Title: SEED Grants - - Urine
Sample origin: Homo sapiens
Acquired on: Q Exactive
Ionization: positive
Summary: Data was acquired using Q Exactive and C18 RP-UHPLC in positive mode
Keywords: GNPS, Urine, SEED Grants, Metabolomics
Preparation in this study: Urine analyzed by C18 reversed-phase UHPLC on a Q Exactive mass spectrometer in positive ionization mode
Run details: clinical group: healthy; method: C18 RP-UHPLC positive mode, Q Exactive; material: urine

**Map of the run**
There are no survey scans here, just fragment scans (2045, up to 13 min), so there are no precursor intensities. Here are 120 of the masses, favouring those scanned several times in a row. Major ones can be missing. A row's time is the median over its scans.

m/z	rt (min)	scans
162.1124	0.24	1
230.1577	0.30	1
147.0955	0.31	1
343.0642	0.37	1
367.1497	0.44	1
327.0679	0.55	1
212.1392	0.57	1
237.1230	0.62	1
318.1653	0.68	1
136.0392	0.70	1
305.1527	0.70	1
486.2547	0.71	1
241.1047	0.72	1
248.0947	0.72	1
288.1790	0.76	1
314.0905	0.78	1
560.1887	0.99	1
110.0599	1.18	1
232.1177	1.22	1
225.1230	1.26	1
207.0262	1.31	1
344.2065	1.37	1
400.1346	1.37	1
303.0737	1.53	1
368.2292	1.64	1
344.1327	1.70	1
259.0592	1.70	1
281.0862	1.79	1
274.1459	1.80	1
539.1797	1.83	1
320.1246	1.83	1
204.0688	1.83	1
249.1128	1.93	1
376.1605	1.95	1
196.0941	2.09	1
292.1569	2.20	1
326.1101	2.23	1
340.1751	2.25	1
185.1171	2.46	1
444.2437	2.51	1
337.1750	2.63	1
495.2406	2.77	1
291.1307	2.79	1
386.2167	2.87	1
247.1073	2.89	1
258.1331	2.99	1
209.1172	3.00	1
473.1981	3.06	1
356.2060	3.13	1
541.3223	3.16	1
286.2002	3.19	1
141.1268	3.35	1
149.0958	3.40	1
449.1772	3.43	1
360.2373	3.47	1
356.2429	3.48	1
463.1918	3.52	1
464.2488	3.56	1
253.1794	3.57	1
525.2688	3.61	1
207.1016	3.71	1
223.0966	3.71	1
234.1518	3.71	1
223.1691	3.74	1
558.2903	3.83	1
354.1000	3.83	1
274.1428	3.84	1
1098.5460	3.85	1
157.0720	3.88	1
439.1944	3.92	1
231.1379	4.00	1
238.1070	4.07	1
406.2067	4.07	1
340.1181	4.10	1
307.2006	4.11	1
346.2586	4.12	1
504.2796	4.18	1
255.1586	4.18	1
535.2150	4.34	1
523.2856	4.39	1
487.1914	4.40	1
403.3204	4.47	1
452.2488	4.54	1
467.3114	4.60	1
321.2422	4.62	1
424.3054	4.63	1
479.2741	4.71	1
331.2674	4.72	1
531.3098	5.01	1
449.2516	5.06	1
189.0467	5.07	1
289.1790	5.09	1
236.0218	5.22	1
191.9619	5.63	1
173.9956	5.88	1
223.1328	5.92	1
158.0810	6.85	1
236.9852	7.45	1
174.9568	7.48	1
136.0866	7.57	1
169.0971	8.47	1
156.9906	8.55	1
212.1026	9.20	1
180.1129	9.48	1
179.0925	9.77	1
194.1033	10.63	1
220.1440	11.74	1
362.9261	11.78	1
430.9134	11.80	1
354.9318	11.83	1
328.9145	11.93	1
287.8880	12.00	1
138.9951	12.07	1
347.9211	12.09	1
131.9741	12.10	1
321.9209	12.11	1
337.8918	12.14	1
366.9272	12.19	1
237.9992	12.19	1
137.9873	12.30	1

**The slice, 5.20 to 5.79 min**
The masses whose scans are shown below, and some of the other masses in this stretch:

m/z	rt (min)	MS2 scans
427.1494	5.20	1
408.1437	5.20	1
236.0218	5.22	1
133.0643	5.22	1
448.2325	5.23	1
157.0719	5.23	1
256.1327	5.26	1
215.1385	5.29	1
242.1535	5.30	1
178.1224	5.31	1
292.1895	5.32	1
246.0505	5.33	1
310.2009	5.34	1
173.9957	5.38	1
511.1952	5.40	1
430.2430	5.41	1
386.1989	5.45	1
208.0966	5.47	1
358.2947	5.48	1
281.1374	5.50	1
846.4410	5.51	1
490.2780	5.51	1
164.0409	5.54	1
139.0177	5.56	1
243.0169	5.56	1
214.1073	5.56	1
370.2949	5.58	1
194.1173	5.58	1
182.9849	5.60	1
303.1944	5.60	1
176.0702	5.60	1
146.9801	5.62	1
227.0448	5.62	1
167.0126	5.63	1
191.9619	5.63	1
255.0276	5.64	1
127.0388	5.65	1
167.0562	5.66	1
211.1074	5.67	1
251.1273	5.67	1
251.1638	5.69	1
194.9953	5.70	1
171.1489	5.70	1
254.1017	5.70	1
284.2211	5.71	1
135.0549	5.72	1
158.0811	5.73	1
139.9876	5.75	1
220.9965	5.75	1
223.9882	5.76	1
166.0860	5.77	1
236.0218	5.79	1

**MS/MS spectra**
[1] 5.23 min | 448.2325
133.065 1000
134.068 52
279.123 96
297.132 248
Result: Ion formula C24H34NO7+; adduct and structure open. Estimated probability 0.96.
Peaks:
297.132 = C15H21O6+
279.123 = C15H19O5+
133.065 = C9H9O+

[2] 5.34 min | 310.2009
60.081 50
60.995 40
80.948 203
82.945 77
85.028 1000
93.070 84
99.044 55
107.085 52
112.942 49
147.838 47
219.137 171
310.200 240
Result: Ion formula C17H28NO4+; adduct and structure open. Estimated probability 0.95. Likely class: Fatty Acyls.
Peaks:
310.200 = precursor
219.137 = C14H19O2+ loss of C3H9NO2
107.085 = C8H11+
99.044 = C5H7O2+
93.070 = C7H9+
85.028 = C4H5O2+
60.081 = C3H10N+

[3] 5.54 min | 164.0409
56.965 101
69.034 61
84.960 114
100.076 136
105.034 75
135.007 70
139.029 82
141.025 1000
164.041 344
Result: Unknown.

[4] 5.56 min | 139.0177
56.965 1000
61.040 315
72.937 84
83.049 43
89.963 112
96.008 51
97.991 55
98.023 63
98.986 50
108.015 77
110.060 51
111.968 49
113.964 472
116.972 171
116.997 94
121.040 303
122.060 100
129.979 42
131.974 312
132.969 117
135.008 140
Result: Not annotated.

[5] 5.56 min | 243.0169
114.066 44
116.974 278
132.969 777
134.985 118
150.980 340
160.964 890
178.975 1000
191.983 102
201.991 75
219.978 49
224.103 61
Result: Reads as inorganic or metal-containing ion. Estimated probability 0.80.

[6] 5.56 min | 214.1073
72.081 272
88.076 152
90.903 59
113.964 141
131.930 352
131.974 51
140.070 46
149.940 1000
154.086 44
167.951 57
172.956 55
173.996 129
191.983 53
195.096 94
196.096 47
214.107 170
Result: Ion formula probably C10H16NO4+. A better scan would help confirm this. Much of the strong signal is not assigned to this ion.

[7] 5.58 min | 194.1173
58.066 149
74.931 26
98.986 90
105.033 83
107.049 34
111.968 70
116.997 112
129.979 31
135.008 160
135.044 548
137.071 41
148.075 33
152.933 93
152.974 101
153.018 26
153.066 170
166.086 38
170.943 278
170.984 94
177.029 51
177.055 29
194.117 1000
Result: Ion formula C11H16NO2+; adduct and structure open.

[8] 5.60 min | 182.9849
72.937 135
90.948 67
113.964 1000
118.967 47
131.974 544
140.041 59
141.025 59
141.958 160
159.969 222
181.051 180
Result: Reads as inorganic or metal-containing ion. Estimated probability 0.80.

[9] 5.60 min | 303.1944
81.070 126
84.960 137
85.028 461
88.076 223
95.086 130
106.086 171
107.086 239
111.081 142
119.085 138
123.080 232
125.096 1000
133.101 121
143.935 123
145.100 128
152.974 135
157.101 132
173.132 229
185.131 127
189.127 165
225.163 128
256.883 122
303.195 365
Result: Ion formula probably C19H27O3+. Estimated probability 0.61.
Peaks:
303.195 = precursor
225.163 = C17H21+ loss of C2H6O3
189.127 = C13H17O+
185.131 = C14H17+
173.132 = C13H17+
157.101 = C12H13+
145.100 = C11H13+
133.101 = C10H13+
125.096 = C8H13O+
123.080 = C8H11O+
119.085 = C9H11+
111.081 = C7H11O+
107.086 = C8H11+
95.086 = C7H11+
85.028 = C4H5O2+
81.070 = C6H9+
Possible structures for C19H26O3 [M+H]+ (probability):
5B-Androstane-3,11,17-trione, CC12CC(=O)C3C(CCC4CC(=O)CCC43C)C1CCC2=O, p=10%
other, p=90%

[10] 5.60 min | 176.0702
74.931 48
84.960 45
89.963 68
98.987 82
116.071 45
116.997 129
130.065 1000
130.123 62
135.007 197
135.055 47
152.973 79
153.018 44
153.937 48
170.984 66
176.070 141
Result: [M+H]+ of C10H9NO2; best candidate, uncertain: Indole-3-acetic acid, O=C(O)Cc1c[nH]c2ccccc12. Estimated probability 0.55.
Peaks:
176.070 = precursor
130.065 = C9H8N+ loss of CH2O2
Possible structures for C10H9NO2 [M+H]+ (probability):
Indole-3-acetic acid, O=C(O)Cc1c[nH]c2ccccc12, p=55%
other, p=45%

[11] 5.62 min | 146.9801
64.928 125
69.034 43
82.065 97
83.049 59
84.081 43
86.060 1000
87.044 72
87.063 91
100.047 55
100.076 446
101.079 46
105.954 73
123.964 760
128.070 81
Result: No annotation.

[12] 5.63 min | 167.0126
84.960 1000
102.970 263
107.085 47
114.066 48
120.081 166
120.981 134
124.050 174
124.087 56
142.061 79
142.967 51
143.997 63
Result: Probably not a sample metabolite as such: calcium adduct ion, CaC5H7N2O2+. A better scan would help confirm this. Estimated probability 0.84.

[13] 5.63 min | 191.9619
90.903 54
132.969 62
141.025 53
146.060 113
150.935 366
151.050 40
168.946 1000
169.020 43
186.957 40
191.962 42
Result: Probably not a sample metabolite as such: iron adduct ion, FeC3H7N3OCl+. Estimated probability 0.85.

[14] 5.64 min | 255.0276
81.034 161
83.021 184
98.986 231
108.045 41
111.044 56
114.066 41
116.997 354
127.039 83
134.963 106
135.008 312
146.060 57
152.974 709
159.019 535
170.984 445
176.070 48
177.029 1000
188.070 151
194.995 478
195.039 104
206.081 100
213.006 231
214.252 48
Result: Tentative formulas, best first: C9H8ClN4O3+ 0.16. Low-mass fragments fit 127.039 C6H7O3+, 111.044 C6H7O2+, 81.034 C5H5O+.

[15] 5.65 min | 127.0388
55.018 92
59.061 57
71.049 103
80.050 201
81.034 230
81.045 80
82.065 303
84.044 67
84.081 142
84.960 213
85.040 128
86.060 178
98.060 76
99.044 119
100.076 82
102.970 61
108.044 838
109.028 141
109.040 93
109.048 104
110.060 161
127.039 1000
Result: Precursor loses H2O to 109.028, CO to 99.044, CH2O2 to 81.034. Low-mass fragments fit 109.028 C6H5O2+, 99.044 C5H7O2+, 85.040 C3H5N2O+, 81.045 C4H5N2+, 81.034 C5H5O+, 71.049 C4H7O+, 55.018 C3H3O+.

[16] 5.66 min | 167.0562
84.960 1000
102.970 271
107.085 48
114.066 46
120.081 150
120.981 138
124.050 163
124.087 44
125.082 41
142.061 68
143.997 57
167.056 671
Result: Ion C6H7N4O2+, likely [M+H]+ of C6H6N4O2; structure open. Much of the strong signal is not assigned to this ion.

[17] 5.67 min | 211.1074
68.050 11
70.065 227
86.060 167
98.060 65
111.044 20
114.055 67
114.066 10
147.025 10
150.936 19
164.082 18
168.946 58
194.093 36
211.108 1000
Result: [M+H]+ of C10H14N2O3; a weak lead is Cyclic-Pro-hyp, O=C1C2CC(O)CN2C(=O)C2CCCN12 or something close to it. Estimated probability 0.61. Likely class: Carboxylic acids and derivatives.
Peaks:
211.108 = precursor
114.055 = C5H8NO2+ loss of C5H7NO
111.044 = C6H7O2+
98.060 = C5H8NO+
86.060 = C4H8NO+
70.065 = C4H8N+
68.050 = C4H6N+

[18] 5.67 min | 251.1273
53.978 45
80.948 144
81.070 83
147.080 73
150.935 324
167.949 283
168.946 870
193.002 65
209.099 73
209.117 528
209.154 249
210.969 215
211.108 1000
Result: Ion formula probably C14H19O4+. This spectrum alone may not be enough to confirm it. Much of the strong signal is not assigned to this ion.

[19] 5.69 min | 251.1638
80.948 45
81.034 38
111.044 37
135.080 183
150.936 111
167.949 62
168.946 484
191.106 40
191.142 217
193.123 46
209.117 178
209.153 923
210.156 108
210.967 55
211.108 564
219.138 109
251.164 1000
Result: Ion C15H23O3+, likely [M+H]+ of C15H22O3; structure open. Estimated probability 0.75.
Peaks:
251.164 = precursor
219.138 = C14H19O2+ loss of CH4O
209.153 = C13H21O2+ loss of C2H2O
209.117 = C12H17O3+ loss of C3H6
191.142 = C13H19O+ loss of C2H4O2
191.106 = C12H15O2+ loss of C3H8O
135.080 = C9H11O+
111.044 = C6H7O2+
81.034 = C5H5O+

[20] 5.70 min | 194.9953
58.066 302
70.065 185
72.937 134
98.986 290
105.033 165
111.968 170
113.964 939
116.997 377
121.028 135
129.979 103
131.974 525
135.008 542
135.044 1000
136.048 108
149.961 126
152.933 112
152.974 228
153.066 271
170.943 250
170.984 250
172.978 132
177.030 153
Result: Not annotated.

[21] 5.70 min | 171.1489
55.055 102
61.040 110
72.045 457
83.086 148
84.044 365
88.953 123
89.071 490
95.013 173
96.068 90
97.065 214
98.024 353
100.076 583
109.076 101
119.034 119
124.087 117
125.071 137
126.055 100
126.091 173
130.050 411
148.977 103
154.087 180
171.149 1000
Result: [M+H]+ of C9H18N2O; a weak lead is 3-Cyclohexyl-1,1-dimethylurea, CN(C)C(=O)NC1CCCCC1 or something close to it. Estimated probability 0.52.
Peaks:
171.149 = precursor
126.091 = C7H12NO+ loss of C2H7N
109.076 = C6H9N2+
100.076 = C5H10NO+ loss of C4H9N
97.065 = C6H9O+ loss of C3H10N2
89.071 = C3H9N2O+ loss of C6H10
84.044 = C4H6NO+ loss of C5H13N
83.086 = C6H11+ loss of C3H8N2O
72.045 = C3H6NO+ loss of C6H13N
55.055 = C4H7+
Possible structures for C9H18N2O [M+H]+ (probability):
3-Cyclohexyl-1,1-dimethylurea, CN(C)C(=O)NC1CCCCC1, p=41%
other, p=59%

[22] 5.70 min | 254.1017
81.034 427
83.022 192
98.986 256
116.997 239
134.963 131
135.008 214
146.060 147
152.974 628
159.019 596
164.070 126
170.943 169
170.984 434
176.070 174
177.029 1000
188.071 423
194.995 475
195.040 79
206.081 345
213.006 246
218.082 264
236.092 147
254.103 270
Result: Probably not a sample metabolite as such: calcium adduct ion, CaC6H20N3O5+. Estimated probability 0.61.

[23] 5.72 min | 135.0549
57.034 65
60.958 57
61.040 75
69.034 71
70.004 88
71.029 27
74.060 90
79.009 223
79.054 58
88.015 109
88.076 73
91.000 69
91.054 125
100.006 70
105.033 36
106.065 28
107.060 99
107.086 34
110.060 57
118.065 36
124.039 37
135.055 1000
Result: Ion formula probably C7H7N2O+.

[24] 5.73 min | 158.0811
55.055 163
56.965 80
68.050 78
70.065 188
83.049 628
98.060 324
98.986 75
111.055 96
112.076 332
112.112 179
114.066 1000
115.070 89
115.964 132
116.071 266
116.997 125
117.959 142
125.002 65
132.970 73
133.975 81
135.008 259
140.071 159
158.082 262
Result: Ion C7H12NO3+, likely [M+H]+ of C7H11NO3; structure open.

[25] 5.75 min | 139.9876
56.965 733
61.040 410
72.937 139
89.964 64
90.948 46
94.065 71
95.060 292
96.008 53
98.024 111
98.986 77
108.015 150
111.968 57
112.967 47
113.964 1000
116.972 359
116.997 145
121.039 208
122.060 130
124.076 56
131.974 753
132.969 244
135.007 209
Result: Unknown.

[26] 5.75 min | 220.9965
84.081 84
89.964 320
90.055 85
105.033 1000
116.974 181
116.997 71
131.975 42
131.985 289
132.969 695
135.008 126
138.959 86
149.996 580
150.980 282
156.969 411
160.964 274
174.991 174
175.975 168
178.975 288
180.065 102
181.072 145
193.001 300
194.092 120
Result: Probably not a sample metabolite as such: iron adduct ion, FeC3H9N4O4+. A better scan would help confirm this. Estimated probability 0.82.

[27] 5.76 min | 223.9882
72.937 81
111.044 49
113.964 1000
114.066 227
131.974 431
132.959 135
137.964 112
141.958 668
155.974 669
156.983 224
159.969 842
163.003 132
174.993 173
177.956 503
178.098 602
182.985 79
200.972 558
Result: Reads as inorganic or metal-containing ion. Estimated probability 0.80.

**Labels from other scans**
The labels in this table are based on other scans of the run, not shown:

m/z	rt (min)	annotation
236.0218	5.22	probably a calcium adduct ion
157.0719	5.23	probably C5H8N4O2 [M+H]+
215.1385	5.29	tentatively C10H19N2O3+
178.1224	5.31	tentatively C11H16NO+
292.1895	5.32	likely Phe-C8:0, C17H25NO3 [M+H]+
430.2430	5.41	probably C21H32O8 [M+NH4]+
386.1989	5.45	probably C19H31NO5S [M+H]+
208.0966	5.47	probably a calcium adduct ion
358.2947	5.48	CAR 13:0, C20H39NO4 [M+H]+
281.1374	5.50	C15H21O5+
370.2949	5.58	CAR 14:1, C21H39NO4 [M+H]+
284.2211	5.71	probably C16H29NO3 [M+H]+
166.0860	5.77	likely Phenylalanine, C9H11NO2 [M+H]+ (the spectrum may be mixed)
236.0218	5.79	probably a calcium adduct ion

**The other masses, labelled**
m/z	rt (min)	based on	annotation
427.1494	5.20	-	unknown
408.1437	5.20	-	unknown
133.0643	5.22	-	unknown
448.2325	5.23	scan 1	C24H34NO7+
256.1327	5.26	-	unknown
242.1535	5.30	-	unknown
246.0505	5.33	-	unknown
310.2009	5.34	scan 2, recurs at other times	C17H28NO4+ (perhaps background, or a peak's tail)
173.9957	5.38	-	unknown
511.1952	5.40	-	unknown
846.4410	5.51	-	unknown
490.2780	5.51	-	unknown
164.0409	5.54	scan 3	unknown
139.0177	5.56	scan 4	unknown
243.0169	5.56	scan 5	probably an inorganic or metal-containing ion
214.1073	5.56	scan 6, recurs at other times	tentatively C10H16NO4+ (the spectrum may be mixed) (perhaps background, or a peak's tail)
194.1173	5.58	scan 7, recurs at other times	probably C11H16NO2+ (perhaps background, or a peak's tail)
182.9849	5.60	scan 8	probably an inorganic or metal-containing ion
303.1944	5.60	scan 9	tentatively C19H27O3+
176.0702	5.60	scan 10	tentatively Indole-3-acetic acid, C10H9NO2 [M+H]+
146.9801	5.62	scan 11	unknown
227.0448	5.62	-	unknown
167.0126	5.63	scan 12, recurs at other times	probably a calcium adduct ion (perhaps background, or a peak's tail)
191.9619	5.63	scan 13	probably an iron adduct ion
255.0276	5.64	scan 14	unknown
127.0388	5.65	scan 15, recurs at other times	unknown (perhaps background, or a peak's tail)
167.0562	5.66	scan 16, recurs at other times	probably C6H6N4O2 [M+H]+ (the spectrum may be mixed) (perhaps background, or a peak's tail)
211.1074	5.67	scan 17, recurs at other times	tentatively Cyclic-Pro-hyp or an isomer, C10H14N2O3 [M+H]+ (perhaps background, or a peak's tail)
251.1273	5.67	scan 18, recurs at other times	tentatively C14H19O4+ (the spectrum may be mixed) (perhaps background, or a peak's tail)
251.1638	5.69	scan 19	probably C15H22O3 [M+H]+
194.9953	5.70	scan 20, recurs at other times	unknown (perhaps background, or a peak's tail)
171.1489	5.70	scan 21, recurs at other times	tentatively 3-Cyclohexyl-1,1-dimethylurea or an isomer, C9H18N2O [M+H]+ (perhaps background, or a peak's tail)
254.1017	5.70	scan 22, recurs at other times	probably a calcium adduct ion (perhaps background, or a peak's tail)
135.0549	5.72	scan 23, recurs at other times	tentatively C7H7N2O+ (perhaps background, or a peak's tail)
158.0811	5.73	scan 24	probably C7H11NO3 [M+H]+
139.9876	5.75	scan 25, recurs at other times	unknown (perhaps background, or a peak's tail)
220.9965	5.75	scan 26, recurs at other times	probably an iron adduct ion (perhaps background, or a peak's tail)
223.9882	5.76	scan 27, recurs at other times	probably an inorganic or metal-containing ion (perhaps background, or a peak's tail)